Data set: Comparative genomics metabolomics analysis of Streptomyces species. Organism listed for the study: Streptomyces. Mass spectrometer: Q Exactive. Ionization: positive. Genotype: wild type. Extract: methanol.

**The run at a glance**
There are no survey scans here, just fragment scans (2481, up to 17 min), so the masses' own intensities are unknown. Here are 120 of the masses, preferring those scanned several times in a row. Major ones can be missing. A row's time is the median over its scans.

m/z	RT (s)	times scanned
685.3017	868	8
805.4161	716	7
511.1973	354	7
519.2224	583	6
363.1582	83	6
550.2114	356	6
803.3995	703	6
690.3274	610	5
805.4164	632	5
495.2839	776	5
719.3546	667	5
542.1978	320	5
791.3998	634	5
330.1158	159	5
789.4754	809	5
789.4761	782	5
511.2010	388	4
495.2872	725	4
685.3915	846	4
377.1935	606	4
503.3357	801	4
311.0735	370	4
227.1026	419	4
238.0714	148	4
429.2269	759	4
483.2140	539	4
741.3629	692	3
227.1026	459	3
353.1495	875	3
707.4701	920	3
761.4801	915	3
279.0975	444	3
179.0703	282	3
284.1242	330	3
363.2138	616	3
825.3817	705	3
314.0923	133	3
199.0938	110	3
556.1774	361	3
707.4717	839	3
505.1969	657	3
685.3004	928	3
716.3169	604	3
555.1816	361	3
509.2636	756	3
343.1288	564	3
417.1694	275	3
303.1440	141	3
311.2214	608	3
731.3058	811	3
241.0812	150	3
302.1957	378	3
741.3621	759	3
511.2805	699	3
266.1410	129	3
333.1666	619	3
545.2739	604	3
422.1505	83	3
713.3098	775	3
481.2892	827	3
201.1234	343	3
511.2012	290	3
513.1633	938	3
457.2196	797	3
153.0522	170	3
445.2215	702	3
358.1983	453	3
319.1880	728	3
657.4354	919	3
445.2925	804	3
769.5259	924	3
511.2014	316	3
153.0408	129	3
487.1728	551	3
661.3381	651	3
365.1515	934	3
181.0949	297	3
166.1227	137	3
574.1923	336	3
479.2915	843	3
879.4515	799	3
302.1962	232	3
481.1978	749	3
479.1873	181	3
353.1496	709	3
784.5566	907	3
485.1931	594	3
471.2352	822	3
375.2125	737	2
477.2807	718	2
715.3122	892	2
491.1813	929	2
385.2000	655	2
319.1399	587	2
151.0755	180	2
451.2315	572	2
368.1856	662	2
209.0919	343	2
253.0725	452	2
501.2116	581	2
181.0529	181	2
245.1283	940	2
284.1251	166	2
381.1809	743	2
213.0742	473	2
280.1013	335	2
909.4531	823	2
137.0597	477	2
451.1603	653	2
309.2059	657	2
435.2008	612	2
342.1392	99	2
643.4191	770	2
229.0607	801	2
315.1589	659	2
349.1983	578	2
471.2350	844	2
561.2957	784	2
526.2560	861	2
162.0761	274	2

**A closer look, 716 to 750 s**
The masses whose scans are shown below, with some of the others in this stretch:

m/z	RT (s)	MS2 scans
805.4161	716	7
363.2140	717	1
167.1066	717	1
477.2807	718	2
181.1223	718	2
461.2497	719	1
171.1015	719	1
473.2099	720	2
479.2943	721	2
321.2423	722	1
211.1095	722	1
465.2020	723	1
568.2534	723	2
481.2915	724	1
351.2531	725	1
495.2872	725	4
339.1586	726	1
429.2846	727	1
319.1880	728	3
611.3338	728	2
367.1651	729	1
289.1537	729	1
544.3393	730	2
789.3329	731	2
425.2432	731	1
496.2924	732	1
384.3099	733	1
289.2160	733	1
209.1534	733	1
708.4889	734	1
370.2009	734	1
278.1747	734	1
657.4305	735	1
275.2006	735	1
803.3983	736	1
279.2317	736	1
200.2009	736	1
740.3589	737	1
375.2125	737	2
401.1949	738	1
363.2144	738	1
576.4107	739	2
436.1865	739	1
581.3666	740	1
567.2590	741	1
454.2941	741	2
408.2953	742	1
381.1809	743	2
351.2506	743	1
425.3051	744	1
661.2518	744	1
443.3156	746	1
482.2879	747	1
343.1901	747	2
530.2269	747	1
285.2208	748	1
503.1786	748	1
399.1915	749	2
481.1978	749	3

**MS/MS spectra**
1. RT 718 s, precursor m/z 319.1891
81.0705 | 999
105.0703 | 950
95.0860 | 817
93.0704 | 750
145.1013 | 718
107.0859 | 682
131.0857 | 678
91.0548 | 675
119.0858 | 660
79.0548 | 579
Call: By mass alone: 145.1013 C11H13+, 131.0857 C10H11+, 119.0858 C9H11+, 107.0859 C8H11+, 105.0703 C8H9+, 95.0860 C7H11+, 93.0704 C7H9+, 91.0548 C7H7+, 81.0705 C6H9+. Commonly read as 91.0548 (benzyl or tropylium), though other structures fit. No formula scored well. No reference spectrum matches.

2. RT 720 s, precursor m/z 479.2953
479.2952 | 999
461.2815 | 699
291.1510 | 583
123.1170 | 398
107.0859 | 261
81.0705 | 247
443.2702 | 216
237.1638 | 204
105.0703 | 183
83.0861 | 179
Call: By mass alone: 123.1170 C9H15+, 107.0859 C8H11+, 105.0703 C8H9+, 83.0861 C6H11+, 81.0705 C6H9+. No formula scored well. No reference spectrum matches.

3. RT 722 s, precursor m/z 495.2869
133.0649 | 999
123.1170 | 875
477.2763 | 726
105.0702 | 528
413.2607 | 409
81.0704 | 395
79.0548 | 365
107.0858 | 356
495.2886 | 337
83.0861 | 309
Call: Level 4: C27H44O6P+.
Peaks: m/z 495.2886 precursor; m/z 477.2763 C27H42O5P+ (loss of H2O); m/z 133.0649 C9H9O+; m/z 123.1170 C9H15+; m/z 107.0858 C8H11+; m/z 105.0702 C8H9+; m/z 83.0861 C6H11+; m/z 81.0704 C6H9+; m/z 79.0548 C6H7+

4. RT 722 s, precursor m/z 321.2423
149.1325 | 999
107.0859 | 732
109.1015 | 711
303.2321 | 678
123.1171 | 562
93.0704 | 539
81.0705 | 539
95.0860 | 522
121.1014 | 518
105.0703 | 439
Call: Ion C20H33O3+, likely [M+H]+ of C20H32O3; structure open. Confidence 0.82. Class: Prenol lipids.
Peaks: m/z 303.2321 C20H31O2+ (loss of H2O); m/z 149.1325 C11H17+; m/z 123.1171 C9H15+; m/z 121.1014 C9H13+; m/z 109.1015 C8H13+; m/z 107.0859 C8H11+; m/z 105.0703 C8H9+; m/z 95.0860 C7H11+; m/z 93.0704 C7H9+; m/z 81.0705 C6H9+

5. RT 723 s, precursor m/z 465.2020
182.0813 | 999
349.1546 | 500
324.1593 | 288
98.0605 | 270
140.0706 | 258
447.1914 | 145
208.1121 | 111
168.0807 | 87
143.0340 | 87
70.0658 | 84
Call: Tentative composition C26H29N2O6+. Confidence 0.77.
Peaks: m/z 447.1914 C26H27N2O5+ (loss of H2O); m/z 349.1546 C21H21N2O3+; m/z 324.1593 C20H22NO3+; m/z 208.1121 C15H14N+; m/z 182.0813 C9H12NO3+; m/z 168.0807 C12H10N+; m/z 143.0340 C6H7O4+; m/z 140.0706 C7H10NO2+; m/z 98.0605 C5H8NO+; m/z 70.0658 C4H8N+

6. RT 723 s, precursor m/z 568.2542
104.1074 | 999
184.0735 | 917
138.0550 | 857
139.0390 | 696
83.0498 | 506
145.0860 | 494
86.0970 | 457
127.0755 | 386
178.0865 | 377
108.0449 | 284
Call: Ranked ion formulas (unconfirmed): C31H38NO9+ 0.84. Assuming C31H38NO9+: assigned product ions: 178.0865 C10H12NO2+, 145.0860 C7H13O3+, 139.0390 C7H7O3+, 138.0550 C7H8NO2+, 127.0755 C7H11O2+, 108.0449 C6H6NO+, 104.1074 C5H14NO+, 86.0970 C5H12N+, 83.0498 C5H7O+. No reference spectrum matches.

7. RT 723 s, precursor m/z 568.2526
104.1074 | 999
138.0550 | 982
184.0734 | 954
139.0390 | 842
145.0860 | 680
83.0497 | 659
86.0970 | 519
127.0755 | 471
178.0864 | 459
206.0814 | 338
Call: By mass alone: 145.0860 C7H13O3+, 139.0390 C7H7O3+, 138.0550 C7H8NO2+, 127.0755 C7H11O2+, 104.1074 C5H14NO+, 86.0970 C5H12N+, 83.0497 C5H7O+. Commonly read as 104.1074 (choline), though other structures fit. Ranked ion formulas (unconfirmed): C24H43NO12P+ 0.16. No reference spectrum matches.

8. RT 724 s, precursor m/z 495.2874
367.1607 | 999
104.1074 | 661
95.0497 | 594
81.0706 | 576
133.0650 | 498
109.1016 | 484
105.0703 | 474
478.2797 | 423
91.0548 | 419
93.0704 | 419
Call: By mass alone: 109.1016 C8H13+, 105.0703 C8H9+, 104.1074 C5H14NO+, 95.0497 C6H7O+, 93.0704 C7H9+, 91.0548 C7H7+. Commonly read as 104.1074 (choline), 91.0548 (benzyl or tropylium), though other structures fit. No formula scored well. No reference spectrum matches.

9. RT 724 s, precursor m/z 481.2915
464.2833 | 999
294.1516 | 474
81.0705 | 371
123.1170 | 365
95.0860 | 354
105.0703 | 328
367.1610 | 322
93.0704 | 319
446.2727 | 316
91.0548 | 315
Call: By mass alone: 123.1170 C9H15+, 105.0703 C8H9+, 95.0860 C7H11+, 93.0704 C7H9+, 91.0548 C7H7+, 81.0705 C6H9+. Commonly read as 91.0548 (benzyl or tropylium), though other structures fit. No formula scored well. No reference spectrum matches.

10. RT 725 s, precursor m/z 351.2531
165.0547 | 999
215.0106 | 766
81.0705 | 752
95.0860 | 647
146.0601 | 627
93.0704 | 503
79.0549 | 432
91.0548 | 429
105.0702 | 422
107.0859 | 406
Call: By mass alone: 107.0859 C8H11+, 105.0702 C8H9+, 95.0860 C7H11+, 93.0704 C7H9+, 91.0548 C7H7+, 81.0705 C6H9+. Commonly read as 91.0548 (benzyl or tropylium), though other structures fit. No formula scored well. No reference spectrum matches.

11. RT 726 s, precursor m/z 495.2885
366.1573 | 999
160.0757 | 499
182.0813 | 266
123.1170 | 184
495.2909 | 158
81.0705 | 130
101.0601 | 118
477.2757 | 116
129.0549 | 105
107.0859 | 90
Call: By mass alone: 129.0549 C6H9O3+, 123.1170 C9H15+, 107.0859 C8H11+, 101.0601 C5H9O2+, 81.0705 C6H9+. No formula scored well. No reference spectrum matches.

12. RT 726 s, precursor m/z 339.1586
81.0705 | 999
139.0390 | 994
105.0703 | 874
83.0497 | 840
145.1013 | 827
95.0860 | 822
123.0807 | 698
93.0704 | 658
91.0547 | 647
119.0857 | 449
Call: By mass alone: 145.1013 C11H13+, 139.0390 C7H7O3+, 123.0807 C8H11O+, 119.0857 C9H11+, 105.0703 C8H9+, 95.0860 C7H11+, 93.0704 C7H9+, 91.0547 C7H7+, 83.0497 C5H7O+, 81.0705 C6H9+. Commonly read as 91.0547 (benzyl or tropylium), though other structures fit. Ranked ion formulas (unconfirmed): C13H27N2O6S+ 0.09. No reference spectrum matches.

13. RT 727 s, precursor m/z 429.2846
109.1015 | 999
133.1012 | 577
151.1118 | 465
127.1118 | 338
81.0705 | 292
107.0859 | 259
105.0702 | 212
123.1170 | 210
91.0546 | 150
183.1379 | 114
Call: Ion C23H41O7+, likely [M+H]+ of C23H40O7; structure open. Confidence 0.83.
Peaks: m/z 183.1379 C11H19O2+; m/z 151.1118 C10H15O+; m/z 133.1012 C10H13+; m/z 127.1118 C8H15O+; m/z 123.1170 C9H15+; m/z 109.1015 C8H13+; m/z 107.0859 C8H11+; m/z 105.0702 C8H9+; m/z 91.0546 C7H7+; m/z 81.0705 C6H9+
Possible structures for C23H40O7 [M+H]+ (probability): CCCCCC(CC(O)CC(=O)OC(CC=CC(=O)OC)CCCCC)OC(C)=O (in silico) 0.06; CCCCCC1CC(OC)CC(=O)OC(CCCCC)CC(OC(C)=O)CC(=O)O1 (in silico) 0.04; not listed 0.90

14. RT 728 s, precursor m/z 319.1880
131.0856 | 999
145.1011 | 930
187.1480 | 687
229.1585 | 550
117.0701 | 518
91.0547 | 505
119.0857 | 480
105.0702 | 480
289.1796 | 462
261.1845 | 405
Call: By mass alone: 119.0857 C9H11+, 117.0701 C9H9+, 105.0702 C8H9+, 91.0547 C7H7+. Commonly read as 91.0547 (benzyl or tropylium), though other structures fit. Ranked ion formulas (unconfirmed): C17H28NaO4+ 0.09. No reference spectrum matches.

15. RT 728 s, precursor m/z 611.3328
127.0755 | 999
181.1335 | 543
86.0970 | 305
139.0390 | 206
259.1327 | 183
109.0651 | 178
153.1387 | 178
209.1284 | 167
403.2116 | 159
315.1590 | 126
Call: By mass alone: 153.1387 C9H17N2+, 139.0390 C7H7O3+, 127.0755 C7H11O2+, 109.0651 C7H9O+, 86.0970 C5H12N+. Commonly read as 86.0970 (leucine or isoleucine immonium), though other structures fit. Ranked ion formulas (unconfirmed): C34H47N2O8+ 0.47. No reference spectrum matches.

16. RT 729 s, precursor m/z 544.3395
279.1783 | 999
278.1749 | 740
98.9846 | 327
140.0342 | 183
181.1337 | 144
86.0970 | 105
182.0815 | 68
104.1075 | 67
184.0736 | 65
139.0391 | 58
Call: Composition C28H51NO7P+; not identified further. Confidence 0.97. Class: Glycerophospholipids. A better scan would help confirm this.
Peaks: m/z 278.1749 C16H24NO3+; m/z 184.0736 C5H15NO4P+; m/z 182.0815 C9H12NO3+; m/z 140.0342 C6H6NO3+; m/z 139.0391 C7H7O3+; m/z 104.1075 C5H14NO+; m/z 98.9846 H4O4P+; m/z 86.0970 C5H12N+

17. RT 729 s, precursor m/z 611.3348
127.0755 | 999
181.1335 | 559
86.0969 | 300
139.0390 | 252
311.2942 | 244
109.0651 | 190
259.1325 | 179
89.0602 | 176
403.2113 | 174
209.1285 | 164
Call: By mass alone: 139.0390 C7H7O3+, 127.0755 C7H11O2+, 109.0651 C7H9O+, 89.0602 C4H9O2+, 86.0969 C5H12N+. Commonly read as 89.0602 (polyethylene glycol unit), 86.0969 (leucine or isoleucine immonium), though other structures fit. No formula scored well. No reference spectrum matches.

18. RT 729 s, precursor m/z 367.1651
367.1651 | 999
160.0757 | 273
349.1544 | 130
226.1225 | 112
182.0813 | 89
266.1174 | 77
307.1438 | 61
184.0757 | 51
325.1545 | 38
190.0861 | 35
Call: Composition C21H23N2O4+; not identified further. Confidence 1.00.
Peaks: m/z 367.1651 precursor; m/z 349.1544 C21H21N2O3+ (loss of H2O); m/z 325.1545 C19H21N2O3+ (loss of C2H2O); m/z 307.1438 C19H19N2O2+ (loss of C2H4O2); m/z 266.1174 C17H16NO2+; m/z 226.1225 C15H16NO+; m/z 190.0861 C11H12NO2+; m/z 184.0757 C12H10NO+; m/z 182.0813 C9H12NO3+; m/z 160.0757 C10H10NO+

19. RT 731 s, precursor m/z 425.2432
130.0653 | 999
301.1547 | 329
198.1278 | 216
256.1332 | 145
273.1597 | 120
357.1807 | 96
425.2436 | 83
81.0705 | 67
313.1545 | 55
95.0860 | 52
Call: Tentative composition C25H33N2O4+. Confidence 0.67.
Peaks: m/z 425.2436 precursor; m/z 357.1807 C20H25N2O4+ (loss of C5H8); m/z 313.1545 C18H21N2O3+; m/z 301.1547 C17H21N2O3+; m/z 273.1597 C16H21N2O2+; m/z 256.1332 C16H18NO2+; m/z 198.1278 C14H16N+; m/z 130.0653 C9H8N+; m/z 95.0860 C7H11+; m/z 81.0705 C6H9+

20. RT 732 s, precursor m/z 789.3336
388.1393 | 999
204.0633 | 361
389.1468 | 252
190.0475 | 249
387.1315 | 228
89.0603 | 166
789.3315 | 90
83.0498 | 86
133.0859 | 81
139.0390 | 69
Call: By mass alone: 139.0390 C7H7O3+, 133.0859 C6H13O3+, 89.0603 C4H9O2+. Commonly read as 89.0603 (polyethylene glycol unit), though other structures fit. No formula scored well. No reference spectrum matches.

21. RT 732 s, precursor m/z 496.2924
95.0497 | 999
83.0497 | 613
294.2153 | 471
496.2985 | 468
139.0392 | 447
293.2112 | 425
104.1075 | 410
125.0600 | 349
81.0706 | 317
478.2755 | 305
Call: By mass alone: 139.0392 C7H7O3+, 125.0600 C7H9O2+, 104.1075 C5H14NO+, 95.0497 C6H7O+, 83.0497 C5H7O+. Commonly read as 104.1075 (choline), though other structures fit. No formula scored well. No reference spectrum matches.

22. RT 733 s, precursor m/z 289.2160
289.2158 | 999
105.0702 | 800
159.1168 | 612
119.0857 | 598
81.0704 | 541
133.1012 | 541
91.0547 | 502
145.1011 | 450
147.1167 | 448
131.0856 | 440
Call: Composition C19H29O2+; not identified further. Confidence 1.00.
Peaks: m/z 289.2158 precursor; m/z 159.1168 C12H15+; m/z 147.1167 C11H15+; m/z 145.1011 C11H13+; m/z 133.1012 C10H13+; m/z 131.0856 C10H11+; m/z 119.0857 C9H11+; m/z 105.0702 C8H9+; m/z 91.0547 C7H7+; m/z 81.0704 C6H9+

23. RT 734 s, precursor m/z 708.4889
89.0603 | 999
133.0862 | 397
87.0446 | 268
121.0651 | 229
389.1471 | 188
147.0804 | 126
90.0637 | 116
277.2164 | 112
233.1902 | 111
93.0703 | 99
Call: Tentative composition C36H70NO12+. This spectrum alone may not be enough to confirm it. Confidence 0.71.
Peaks: m/z 277.2164 C18H29O2+; m/z 233.1902 C16H25O+; m/z 147.0804 C10H11O+; m/z 133.0862 C6H13O3+; m/z 121.0651 C8H9O+; m/z 93.0703 C7H9+; m/z 89.0603 C4H9O2+; m/z 87.0446 C4H7O2+
Possible structures for C36H66O12 [M+NH4]+ (probability): CCCCCCCCc1ccc(OCCOCCOCCOCCOCCOCCOCCOCCOCCOCCOCCO)cc1 0.15; Octoxynol-11, CC(C)(C)CC(C)(C)c1ccc(OCCOCCOCCOCCOCCOCCOCCOCCOCCOCCOCCO)cc1 0.10; not listed 0.75

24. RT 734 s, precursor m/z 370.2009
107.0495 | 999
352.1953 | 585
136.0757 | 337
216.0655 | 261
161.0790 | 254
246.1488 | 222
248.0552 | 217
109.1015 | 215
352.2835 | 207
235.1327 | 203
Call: Composition C22H28NO4+; not identified further. Confidence 1.00.
Peaks: m/z 246.1488 C15H20NO2+; m/z 235.1327 C14H19O3+; m/z 216.0655 C12H10NO3+; m/z 136.0757 C8H10NO+; m/z 109.1015 C8H13+; m/z 107.0495 C7H7O+

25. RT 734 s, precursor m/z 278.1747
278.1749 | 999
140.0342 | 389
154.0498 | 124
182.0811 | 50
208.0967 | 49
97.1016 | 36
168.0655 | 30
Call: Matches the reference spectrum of 2-hydroxy-6,6a,8,10-tetramethyl-6,7,8,9,10,10a-hexahydroisochromeno[4,3-c]pyridin-1-one. Formula C16H23NO3, ion [M+H]+, structure CC1CC(C)C2c3c(ccn(O)c3=O)OC(C)C2(C)C1. Isomers are not excluded. (Benzopyrans).
Peaks: m/z 278.1749 precursor; m/z 208.0967 C11H14NO3+ (loss of C5H10); m/z 182.0811 C9H12NO3+ (loss of C7H12); m/z 168.0655 C8H10NO3+; m/z 154.0498 C7H8NO3+; m/z 140.0342 C6H6NO3+

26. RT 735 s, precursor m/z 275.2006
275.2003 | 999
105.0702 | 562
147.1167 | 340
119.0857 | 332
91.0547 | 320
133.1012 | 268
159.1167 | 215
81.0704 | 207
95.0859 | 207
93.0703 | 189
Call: Composition C18H27O2+; not identified further. Confidence 1.00. Class: Fatty Acyls.
Peaks: m/z 275.2003 precursor; m/z 159.1167 C12H15+; m/z 147.1167 C11H15+; m/z 133.1012 C10H13+; m/z 119.0857 C9H11+; m/z 105.0702 C8H9+; m/z 95.0859 C7H11+; m/z 93.0703 C7H9+; m/z 91.0547 C7H7+; m/z 81.0704 C6H9+

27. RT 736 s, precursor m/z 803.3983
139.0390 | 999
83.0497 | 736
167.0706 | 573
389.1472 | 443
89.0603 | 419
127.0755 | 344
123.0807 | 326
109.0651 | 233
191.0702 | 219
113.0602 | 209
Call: By mass alone: 167.0706 C9H11O3+, 139.0390 C7H7O3+, 127.0755 C7H11O2+, 123.0807 C8H11O+, 113.0602 C6H9O2+, 109.0651 C7H9O+, 89.0603 C4H9O2+, 83.0497 C5H7O+. Commonly read as 89.0603 (polyethylene glycol unit), though other structures fit. No formula scored well. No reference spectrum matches.

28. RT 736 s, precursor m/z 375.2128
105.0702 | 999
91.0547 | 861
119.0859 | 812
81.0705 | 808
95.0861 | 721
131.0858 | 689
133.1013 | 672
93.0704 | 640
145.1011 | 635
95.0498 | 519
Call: Ranked ion formulas (unconfirmed): C17H31N2O7+ 0.51. Assuming C17H31N2O7+: fragments: 145.1011 C11H13+, 133.1013 C10H13+, 131.0858 C10H11+, 119.0859 C9H11+, 105.0702 C8H9+, 95.0861 C7H11+, 95.0498 C6H7O+, 93.0704 C7H9+, 91.0547 C7H7+, 81.0705 C6H9+. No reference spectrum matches.

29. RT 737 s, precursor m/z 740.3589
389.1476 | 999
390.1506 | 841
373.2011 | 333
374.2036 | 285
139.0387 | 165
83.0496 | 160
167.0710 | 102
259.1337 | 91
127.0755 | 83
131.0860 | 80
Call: By mass alone: 167.0710 C9H11O3+, 139.0387 C7H7O3+, 131.0860 C10H11+, 127.0755 C7H11O2+, 83.0496 C5H7O+. Ranked ion formulas (unconfirmed): C31H60NNaO15P+ 0.08. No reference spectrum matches.

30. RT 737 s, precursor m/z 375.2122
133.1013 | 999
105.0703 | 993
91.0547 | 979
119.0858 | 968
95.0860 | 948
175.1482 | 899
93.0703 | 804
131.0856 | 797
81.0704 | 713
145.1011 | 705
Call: Ranked ion formulas (unconfirmed): C17H31N2O7+ 0.54. Assuming C17H31N2O7+: fragments: 175.1482 C13H19+, 145.1011 C11H13+, 133.1013 C10H13+, 131.0856 C10H11+, 119.0858 C9H11+, 105.0703 C8H9+, 95.0860 C7H11+, 93.0703 C7H9+, 91.0547 C7H7+, 81.0704 C6H9+. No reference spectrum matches.

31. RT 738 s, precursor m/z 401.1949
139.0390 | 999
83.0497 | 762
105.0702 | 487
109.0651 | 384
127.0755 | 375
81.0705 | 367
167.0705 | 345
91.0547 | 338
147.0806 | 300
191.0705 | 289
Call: Ion C23H29O6+, likely [M+H]+ of C23H28O6; structure open. Confidence 0.95.
Peaks: m/z 191.0705 C11H11O3+; m/z 167.0705 C9H11O3+; m/z 147.0806 C10H11O+; m/z 139.0390 C7H7O3+; m/z 127.0755 C7H11O2+; m/z 109.0651 C7H9O+; m/z 105.0702 C8H9+; m/z 91.0547 C7H7+; m/z 83.0497 C5H7O+; m/z 81.0705 C6H9+

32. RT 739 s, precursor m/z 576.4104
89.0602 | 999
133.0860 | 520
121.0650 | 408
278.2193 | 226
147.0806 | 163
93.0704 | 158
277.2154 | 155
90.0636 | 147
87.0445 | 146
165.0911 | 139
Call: [M+NH4]+ of C30H54O9; a weak lead is CCCCCCCCc1ccc(OCCOCCOCCOCCOCCOCCOCCOCCO)cc1 or something close to it. Confidence 0.51.
Peaks: m/z 165.0911 C10H13O2+; m/z 147.0806 C10H11O+; m/z 133.0860 C6H13O3+; m/z 121.0650 C8H9O+; m/z 93.0704 C7H9+; m/z 89.0602 C4H9O2+; m/z 87.0445 C4H7O2+

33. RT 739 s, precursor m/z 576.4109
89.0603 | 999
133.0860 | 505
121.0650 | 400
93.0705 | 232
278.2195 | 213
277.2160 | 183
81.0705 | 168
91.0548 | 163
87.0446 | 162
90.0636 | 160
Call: [M+NH4]+ of C30H54O9; a weak lead is CCCCCCCCc1ccc(OCCOCCOCCOCCOCCOCCOCCOCCO)cc1 or something close to it. A better scan would help confirm this. Confidence 0.51.
Peaks: m/z 277.2160 C18H29O2+; m/z 133.0860 C6H13O3+; m/z 121.0650 C8H9O+; m/z 93.0705 C7H9+; m/z 91.0548 C7H7+; m/z 89.0603 C4H9O2+; m/z 87.0446 C4H7O2+; m/z 81.0705 C6H9+

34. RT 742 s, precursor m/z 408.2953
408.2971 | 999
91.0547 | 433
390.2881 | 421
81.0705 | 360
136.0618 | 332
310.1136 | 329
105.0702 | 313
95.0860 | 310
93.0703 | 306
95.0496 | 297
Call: By mass alone: 136.0618 C5H6N5+, 105.0702 C8H9+, 95.0860 C7H11+, 95.0496 C6H7O+, 93.0703 C7H9+, 91.0547 C7H7+, 81.0705 C6H9+. Commonly read as 136.0618 (protonated adenine), 91.0547 (benzyl or tropylium), though other structures fit. No formula scored well. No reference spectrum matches.

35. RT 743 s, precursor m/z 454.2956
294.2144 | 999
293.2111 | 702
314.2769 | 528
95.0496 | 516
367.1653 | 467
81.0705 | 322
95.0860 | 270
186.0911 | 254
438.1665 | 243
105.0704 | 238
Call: By mass alone: 105.0704 C8H9+, 95.0860 C7H11+, 95.0496 C6H7O+, 81.0705 C6H9+. No formula scored well. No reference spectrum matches.

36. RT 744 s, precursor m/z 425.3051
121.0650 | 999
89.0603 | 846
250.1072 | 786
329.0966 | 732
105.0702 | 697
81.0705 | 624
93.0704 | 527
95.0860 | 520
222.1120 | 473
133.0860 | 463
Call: Tentative composition C28H41O3+. Confidence 0.64.
Peaks: m/z 121.0650 C8H9O+; m/z 105.0702 C8H9+; m/z 95.0860 C7H11+; m/z 93.0704 C7H9+; m/z 81.0705 C6H9+

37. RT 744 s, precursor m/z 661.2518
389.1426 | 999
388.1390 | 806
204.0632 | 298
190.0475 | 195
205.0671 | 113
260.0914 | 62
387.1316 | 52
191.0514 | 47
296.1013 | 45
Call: Tentative composition C37H38N2NaO8+. Confidence 0.58. Class: Isoquinolines and derivatives.
Peaks: m/z 389.1426 C27H19NO2+•; m/z 388.1390 C20H22NO7+; m/z 387.1316 C21H20N2NaO4+; m/z 260.0914 C14H14NO4+; m/z 204.0632 C9H11NNaO3+; m/z 190.0475 C8H9NNaO3+
Possible structures for C37H38N2O8 [M+Na]+ (probability): Secantioquine, COc1cc2c(cc1Oc1c(O)c(OC)cc3c1C(Cc1ccc(OC)c(-c4cc(C=O)ccc4O)c1)N(C)CC3)C(=O)N(C)CC2 0.38; not listed 0.62

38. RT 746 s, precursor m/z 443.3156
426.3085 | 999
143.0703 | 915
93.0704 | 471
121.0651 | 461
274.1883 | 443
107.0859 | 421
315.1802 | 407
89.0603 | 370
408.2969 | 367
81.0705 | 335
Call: By mass alone: 143.0703 C7H11O3+, 121.0651 C8H9O+, 107.0859 C8H11+, 93.0704 C7H9+, 89.0603 C4H9O2+, 81.0705 C6H9+. Commonly read as 89.0603 (polyethylene glycol unit), though other structures fit. No formula scored well. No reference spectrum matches.

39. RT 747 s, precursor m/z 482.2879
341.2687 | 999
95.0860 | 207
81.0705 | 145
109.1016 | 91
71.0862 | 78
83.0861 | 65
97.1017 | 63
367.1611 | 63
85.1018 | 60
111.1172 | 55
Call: Composition C22H45NO8P+; not identified further. Confidence 1.00. Class: Glycerophospholipids.
Peaks: m/z 341.2687 C20H37O4+; m/z 111.1172 C8H15+; m/z 109.1016 C8H13+; m/z 97.1017 C7H13+; m/z 95.0860 C7H11+; m/z 85.1018 C6H13+; m/z 83.0861 C6H11+; m/z 81.0705 C6H9+; m/z 71.0862 C5H11+

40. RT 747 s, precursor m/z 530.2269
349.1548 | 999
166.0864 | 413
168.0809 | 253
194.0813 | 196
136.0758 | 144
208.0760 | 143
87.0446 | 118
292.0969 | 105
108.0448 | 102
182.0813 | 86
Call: By mass alone: 136.0758 C8H10NO+, 108.0448 C6H6NO+, 87.0446 C4H7O2+. No formula scored well. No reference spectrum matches.

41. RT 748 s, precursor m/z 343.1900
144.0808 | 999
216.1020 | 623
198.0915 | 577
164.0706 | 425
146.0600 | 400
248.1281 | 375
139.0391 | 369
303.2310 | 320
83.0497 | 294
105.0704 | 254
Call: Tentative composition C21H27O4+. Some main peaks are unassigned, so the spectrum may be mixed.

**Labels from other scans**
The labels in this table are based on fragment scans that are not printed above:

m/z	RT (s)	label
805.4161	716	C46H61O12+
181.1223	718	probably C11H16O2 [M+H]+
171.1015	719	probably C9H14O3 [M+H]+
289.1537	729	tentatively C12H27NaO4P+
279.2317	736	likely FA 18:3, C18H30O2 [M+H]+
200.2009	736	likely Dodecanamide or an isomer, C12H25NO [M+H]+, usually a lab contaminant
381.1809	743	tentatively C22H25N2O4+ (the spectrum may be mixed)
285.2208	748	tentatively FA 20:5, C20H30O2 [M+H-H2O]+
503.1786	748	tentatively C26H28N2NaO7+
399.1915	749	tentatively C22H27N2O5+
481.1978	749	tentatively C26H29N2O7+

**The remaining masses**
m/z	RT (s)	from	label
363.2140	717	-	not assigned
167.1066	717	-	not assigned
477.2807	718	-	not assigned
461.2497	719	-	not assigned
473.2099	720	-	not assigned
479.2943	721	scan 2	not assigned
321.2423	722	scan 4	probably C20H32O3 [M+H]+
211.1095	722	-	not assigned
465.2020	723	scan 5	tentatively C26H29N2O6+
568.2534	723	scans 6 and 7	not assigned
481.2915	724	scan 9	not assigned
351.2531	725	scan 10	not assigned
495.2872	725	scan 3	C27H44O6P+
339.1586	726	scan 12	not assigned
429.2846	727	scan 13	probably C23H40O7 [M+H]+
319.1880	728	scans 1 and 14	not assigned
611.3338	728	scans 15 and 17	not assigned
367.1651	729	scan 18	C21H23N2O4+
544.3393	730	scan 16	probably C28H51NO7P+
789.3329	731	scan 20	not assigned
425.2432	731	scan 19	tentatively C25H33N2O4+
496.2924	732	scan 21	not assigned
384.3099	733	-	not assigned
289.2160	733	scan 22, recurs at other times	C19H29O2+ (perhaps background, or a peak's tail)
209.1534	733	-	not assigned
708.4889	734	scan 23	tentatively C36H70NO12+
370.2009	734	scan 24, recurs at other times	C22H28NO4+ (perhaps background, or a peak's tail)
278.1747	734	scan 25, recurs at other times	putatively 2-hydroxy-6,6a,8,10-tetramethyl-6,7,8,9,10,10a-hexahydroisochromeno[4,3-c]pyridin-1-one, C16H23NO3 [M+H]+ (perhaps background, or a peak's tail)
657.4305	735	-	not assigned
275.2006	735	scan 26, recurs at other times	C18H27O2+ (perhaps background, or a peak's tail)
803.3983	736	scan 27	not assigned
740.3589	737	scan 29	not assigned
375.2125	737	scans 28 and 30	not assigned
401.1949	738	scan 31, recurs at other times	probably C23H28O6 [M+H]+ (perhaps background, or a peak's tail)
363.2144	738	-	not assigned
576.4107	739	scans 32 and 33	tentatively CCCCCCCCc1ccc(OCCOCCOCCOCCOCCOCCOCCOCCO)cc1 or an isomer, C30H54O9 [M+NH4]+, usually a lab contaminant
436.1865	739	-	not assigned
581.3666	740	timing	probably [M+Na]+ of the molecule that gives 576.4107 (tentatively CCCCCCCCc1ccc(OCCOCCOCCOCCOCCOCCOCCOCCO)cc1 or an isomer), usually a lab contaminant
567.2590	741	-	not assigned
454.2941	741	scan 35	not assigned
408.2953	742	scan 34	not assigned
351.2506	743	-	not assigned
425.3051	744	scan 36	tentatively C28H41O3+
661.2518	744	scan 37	tentatively C37H38N2NaO8+
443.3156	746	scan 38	not assigned
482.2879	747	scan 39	C22H45NO8P+
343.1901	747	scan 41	tentatively C21H27O4+ (the spectrum may be mixed)
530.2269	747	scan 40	not assigned

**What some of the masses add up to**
- At 739 s, 2 masses probably come from one molecule, tentatively CCCCCCCCc1ccc(OCCOCCOCCOCCOCCOCCOCCOCCO)cc1 or an isomer (C30H54O9), usually a lab contaminant: 576.4107 [M+NH4]+ and 581.3666 [M+Na]+.